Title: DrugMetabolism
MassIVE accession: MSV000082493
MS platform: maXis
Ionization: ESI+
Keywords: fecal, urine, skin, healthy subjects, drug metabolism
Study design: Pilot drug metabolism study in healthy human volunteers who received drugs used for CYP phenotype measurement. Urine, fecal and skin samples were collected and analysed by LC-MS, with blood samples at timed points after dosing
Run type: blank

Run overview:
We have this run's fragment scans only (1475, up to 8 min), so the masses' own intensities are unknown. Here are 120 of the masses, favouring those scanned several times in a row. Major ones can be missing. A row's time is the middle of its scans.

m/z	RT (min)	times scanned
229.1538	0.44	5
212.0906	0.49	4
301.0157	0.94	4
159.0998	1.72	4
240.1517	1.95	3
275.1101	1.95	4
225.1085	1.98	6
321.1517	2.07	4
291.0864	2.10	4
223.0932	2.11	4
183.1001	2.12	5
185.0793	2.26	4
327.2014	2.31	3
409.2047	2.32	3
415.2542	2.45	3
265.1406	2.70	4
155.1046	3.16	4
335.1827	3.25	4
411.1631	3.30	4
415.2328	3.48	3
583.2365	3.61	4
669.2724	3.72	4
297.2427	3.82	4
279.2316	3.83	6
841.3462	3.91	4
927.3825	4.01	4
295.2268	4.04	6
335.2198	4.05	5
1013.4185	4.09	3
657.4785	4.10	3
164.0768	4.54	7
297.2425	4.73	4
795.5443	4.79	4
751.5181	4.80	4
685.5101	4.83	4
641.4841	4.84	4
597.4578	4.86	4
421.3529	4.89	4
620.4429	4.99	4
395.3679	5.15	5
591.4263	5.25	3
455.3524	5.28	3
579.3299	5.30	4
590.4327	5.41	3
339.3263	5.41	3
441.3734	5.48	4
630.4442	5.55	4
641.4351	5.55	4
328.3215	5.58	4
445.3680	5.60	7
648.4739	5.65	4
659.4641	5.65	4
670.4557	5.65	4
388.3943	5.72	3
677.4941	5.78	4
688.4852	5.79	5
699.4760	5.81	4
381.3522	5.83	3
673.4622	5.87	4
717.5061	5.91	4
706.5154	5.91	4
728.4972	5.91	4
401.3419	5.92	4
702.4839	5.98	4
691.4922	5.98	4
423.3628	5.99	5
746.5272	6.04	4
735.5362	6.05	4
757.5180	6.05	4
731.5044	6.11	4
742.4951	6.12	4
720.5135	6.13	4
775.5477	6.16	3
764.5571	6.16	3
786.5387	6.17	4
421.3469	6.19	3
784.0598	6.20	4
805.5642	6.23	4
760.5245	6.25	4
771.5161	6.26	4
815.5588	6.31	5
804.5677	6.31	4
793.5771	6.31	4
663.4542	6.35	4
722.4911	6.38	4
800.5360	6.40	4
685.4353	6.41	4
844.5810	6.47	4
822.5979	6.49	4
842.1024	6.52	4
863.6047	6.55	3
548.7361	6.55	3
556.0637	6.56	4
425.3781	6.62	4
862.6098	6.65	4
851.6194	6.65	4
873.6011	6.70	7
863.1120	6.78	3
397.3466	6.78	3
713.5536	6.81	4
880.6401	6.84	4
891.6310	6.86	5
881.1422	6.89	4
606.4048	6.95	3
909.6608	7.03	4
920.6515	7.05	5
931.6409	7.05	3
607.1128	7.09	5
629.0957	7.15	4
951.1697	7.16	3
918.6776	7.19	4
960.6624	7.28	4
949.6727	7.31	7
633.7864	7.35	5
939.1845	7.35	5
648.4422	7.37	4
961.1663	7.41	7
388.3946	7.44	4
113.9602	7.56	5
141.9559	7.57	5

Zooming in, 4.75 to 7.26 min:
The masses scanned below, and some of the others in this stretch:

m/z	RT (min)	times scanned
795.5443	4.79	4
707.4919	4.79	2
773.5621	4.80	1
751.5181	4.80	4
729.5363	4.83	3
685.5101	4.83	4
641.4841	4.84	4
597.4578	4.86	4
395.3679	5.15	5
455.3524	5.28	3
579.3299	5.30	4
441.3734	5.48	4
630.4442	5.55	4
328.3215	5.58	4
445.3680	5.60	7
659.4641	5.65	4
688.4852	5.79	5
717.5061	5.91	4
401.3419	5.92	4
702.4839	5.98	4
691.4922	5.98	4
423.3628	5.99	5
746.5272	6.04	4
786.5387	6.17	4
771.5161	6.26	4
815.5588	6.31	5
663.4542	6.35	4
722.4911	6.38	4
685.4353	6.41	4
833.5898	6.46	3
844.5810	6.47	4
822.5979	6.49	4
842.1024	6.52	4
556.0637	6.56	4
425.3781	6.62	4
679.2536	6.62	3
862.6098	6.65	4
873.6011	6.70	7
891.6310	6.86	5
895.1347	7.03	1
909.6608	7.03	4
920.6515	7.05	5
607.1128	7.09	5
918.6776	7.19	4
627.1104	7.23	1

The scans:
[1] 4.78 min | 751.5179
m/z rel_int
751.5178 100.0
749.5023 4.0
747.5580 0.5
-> The ion is C37H76NaO13+. Another ion of the same compound would help confirm this.

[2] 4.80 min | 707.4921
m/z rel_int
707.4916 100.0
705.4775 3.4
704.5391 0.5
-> The ion is C35H72NaO12+. Another ion of the same compound would help confirm this.

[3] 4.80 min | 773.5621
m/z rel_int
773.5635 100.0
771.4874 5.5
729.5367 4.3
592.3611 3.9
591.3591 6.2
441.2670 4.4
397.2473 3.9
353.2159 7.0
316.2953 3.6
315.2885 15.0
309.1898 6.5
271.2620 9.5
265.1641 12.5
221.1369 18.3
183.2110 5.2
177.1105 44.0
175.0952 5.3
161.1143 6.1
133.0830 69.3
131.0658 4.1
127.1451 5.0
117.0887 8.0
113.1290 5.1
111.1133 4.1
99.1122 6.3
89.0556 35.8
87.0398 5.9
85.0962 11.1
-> Tentative composition C39H81O14+. A better scan would help confirm this.

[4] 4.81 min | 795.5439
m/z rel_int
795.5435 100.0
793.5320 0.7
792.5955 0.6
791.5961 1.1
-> Tentative composition C39H80NaO14+. Another ion of the same compound would help confirm this.

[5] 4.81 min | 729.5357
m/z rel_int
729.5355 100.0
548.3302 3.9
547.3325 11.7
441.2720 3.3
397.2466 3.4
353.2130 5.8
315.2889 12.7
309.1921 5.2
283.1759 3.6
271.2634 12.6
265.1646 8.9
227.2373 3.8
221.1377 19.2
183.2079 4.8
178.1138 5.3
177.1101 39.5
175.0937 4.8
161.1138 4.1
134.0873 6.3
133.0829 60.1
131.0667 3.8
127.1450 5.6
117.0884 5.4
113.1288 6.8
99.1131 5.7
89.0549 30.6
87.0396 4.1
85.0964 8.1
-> Tentative composition C37H77O13+. A better scan would help confirm this.

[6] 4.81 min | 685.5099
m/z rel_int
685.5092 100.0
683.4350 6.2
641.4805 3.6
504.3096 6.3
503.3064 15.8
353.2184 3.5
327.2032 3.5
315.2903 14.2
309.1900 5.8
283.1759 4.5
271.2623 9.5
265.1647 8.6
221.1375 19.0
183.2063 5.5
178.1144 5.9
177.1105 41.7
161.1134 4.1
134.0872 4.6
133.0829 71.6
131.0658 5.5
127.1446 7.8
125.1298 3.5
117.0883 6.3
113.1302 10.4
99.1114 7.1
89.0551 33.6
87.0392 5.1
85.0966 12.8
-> Tentative composition C35H73O12+. A better scan would help confirm this.

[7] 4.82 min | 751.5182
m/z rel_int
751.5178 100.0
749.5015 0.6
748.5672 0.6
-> The ion is C37H76NaO13+. Another ion of the same compound would help confirm this.

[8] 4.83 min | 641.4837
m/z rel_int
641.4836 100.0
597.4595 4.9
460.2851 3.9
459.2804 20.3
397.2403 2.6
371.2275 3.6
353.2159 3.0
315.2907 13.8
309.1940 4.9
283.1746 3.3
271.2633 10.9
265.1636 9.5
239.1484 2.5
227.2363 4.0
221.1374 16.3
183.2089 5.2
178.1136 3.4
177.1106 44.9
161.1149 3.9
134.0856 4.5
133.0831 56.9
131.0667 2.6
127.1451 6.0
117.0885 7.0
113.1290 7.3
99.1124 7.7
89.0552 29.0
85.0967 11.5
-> The ion is C33H69O11+.

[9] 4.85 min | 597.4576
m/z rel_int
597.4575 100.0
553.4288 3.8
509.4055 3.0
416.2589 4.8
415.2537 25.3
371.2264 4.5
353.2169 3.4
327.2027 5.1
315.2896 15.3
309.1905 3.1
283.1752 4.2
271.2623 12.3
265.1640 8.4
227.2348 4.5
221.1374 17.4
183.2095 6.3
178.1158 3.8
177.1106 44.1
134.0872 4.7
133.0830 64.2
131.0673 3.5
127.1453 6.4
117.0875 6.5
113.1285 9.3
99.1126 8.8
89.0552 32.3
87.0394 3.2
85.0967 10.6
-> Ion C31H65O10+, likely [M+H]+ of C31H64O10; structure open.

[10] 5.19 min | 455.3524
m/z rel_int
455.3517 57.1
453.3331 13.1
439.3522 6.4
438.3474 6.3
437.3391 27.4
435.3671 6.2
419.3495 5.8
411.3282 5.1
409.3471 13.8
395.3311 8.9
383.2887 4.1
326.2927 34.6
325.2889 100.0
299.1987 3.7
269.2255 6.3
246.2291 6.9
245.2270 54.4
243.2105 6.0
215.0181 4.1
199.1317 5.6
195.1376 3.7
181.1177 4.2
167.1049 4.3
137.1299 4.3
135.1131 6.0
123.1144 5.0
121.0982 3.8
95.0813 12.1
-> The ion is C30H47O3+.
Peak formulas, by exact mass: 167.1049 C10H15O2+; 199.1317 C11H19O3+; 243.2105 C18H27+; 245.2270 C18H29+; 269.2255 C20H29+; 325.2889 C24H37+; 383.2887 C26H39O2+ (C4H8O lost); 395.3311 C28H43O+ (C2H4O2 lost); 409.3471 C29H45O+ (CH2O2 lost); 411.3282 C28H43O2+ (C2H4O lost); 437.3391 C30H45O2+ (H2O lost); 455.3517 precursor

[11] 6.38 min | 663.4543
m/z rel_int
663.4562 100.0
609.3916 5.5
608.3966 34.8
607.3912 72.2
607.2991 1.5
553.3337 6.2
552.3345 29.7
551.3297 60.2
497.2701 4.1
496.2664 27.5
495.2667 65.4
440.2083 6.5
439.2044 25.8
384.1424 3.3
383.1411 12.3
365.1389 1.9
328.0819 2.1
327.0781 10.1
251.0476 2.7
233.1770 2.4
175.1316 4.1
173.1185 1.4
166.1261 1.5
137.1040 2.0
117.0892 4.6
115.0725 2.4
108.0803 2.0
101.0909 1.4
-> Putatively Tris(2,4-di-tert-butylphenyl)phosphate (C42H63O4P, [M+H]+): CC(C)(C)c1ccc(OP(=O)(Oc2ccc(C(C)(C)C)cc2C(C)(C)C)Oc2ccc(C(C)(C)C)cc2C(C)(C)C)c(C(C)(C)C)c1. (Organic phosphoric acids and derivatives).
Peak formulas, by exact mass: 383.1411 C22H24O4P+; 439.2044 C26H32O4P+; 495.2667 C30H40O4P+; 551.3297 C34H48O4P+; 607.3912 C38H56O4P+ (C4H8 lost); 663.4562 precursor

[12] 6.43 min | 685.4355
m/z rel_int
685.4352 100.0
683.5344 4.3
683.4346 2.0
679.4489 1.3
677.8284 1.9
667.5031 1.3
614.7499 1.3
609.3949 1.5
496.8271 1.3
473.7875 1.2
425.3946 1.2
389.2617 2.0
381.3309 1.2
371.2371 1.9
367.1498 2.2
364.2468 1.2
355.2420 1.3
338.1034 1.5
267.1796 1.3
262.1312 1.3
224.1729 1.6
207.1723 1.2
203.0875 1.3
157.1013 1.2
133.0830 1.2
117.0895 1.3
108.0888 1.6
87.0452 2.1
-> Appears at about the same time as scan 11, and the two masses fit one molecule, C42H63O4P, as [M+H]+ there and [M+Na]+ here. So this ion is probably C42H63NaO4P+.

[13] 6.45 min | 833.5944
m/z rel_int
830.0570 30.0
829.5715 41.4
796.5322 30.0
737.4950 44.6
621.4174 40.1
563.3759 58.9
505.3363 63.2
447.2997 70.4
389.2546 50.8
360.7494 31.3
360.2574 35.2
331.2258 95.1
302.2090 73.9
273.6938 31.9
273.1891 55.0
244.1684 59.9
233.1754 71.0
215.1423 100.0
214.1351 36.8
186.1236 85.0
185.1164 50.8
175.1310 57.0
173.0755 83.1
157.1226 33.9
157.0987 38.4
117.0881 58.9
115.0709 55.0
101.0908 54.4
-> A weak lead: PC 40:7, C48H82NO8P, [M+H]+. What was isolated is the M+1 isotope of that ion.

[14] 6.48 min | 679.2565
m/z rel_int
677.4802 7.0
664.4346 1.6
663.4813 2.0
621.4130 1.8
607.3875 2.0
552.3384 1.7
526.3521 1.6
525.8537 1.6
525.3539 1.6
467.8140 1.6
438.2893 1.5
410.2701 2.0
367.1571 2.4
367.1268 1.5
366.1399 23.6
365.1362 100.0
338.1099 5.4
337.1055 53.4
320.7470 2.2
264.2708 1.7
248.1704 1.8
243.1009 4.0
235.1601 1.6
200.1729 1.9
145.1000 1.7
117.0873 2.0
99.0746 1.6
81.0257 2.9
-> No confident formula. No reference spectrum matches.

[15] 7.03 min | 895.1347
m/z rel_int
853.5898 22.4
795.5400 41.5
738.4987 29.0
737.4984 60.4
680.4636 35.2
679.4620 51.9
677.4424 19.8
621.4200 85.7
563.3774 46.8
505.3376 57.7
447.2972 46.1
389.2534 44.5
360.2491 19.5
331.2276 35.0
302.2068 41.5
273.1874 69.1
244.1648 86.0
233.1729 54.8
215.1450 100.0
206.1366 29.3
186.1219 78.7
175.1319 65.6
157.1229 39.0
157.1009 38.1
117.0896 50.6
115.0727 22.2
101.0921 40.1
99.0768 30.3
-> Low-mass fragments fit 157.1229 C9H17O2+, 157.1009 C12H13+. No confident formula. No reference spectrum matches.

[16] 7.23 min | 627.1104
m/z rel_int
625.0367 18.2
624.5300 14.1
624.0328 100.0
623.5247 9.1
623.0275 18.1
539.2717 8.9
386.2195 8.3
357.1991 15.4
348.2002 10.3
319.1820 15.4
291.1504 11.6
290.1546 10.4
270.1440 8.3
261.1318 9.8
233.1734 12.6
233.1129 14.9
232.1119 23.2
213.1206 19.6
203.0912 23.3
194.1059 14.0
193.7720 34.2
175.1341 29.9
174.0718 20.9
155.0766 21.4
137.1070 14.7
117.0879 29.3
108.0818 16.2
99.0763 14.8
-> Low-mass fragments fit 137.1070 C8H13N2+, 108.0818 C7H10N+. No confident formula. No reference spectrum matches.

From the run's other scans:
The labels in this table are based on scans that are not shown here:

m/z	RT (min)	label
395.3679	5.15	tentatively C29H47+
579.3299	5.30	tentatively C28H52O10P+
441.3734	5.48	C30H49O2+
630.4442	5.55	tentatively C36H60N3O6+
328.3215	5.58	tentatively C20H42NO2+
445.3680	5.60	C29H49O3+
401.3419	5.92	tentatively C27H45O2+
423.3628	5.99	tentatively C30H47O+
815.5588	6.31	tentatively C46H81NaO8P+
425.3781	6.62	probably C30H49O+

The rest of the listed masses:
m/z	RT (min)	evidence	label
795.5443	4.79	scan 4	tentatively C39H80NaO14+
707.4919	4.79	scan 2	probably C35H72NaO12+
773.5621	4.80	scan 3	tentatively C39H81O14+
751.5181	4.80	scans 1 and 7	probably C37H76NaO13+
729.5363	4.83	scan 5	tentatively C37H77O13+
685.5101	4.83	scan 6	tentatively C35H73O12+
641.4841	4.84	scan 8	probably C33H69O11+
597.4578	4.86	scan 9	probably C31H64O10 [M+H]+
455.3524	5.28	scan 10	C30H47O3+
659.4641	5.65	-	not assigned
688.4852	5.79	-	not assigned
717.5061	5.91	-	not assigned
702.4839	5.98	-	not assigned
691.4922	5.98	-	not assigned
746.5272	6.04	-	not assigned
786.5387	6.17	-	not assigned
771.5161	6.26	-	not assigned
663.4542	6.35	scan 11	putatively Tris(2,4-di-tert-butylphenyl)phosphate, C42H63O4P [M+H]+, usually a lab contaminant
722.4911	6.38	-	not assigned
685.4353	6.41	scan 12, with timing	probably [M+Na]+ of the molecule that gives 663.4542 (putatively Tris(2,4-di-tert-butylphenyl)phosphate), usually a lab contaminant
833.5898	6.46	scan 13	perhaps an isotope peak of C48H83NO8P+
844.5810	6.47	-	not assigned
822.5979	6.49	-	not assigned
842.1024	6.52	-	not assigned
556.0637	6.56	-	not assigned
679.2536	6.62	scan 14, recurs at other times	not assigned (perhaps background, or a peak's tail)
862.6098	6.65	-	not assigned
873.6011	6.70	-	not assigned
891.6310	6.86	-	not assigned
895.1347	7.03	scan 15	not assigned
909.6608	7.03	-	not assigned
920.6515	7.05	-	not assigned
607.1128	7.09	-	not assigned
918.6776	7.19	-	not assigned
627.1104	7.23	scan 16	not assigned

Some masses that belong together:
- At 6.35 min, 2 masses probably come from one molecule, putatively Tris(2,4-di-tert-butylphenyl)phosphate (C42H63O4P), usually a lab contaminant: 663.4542 [M+H]+ and 685.4353 [M+Na]+.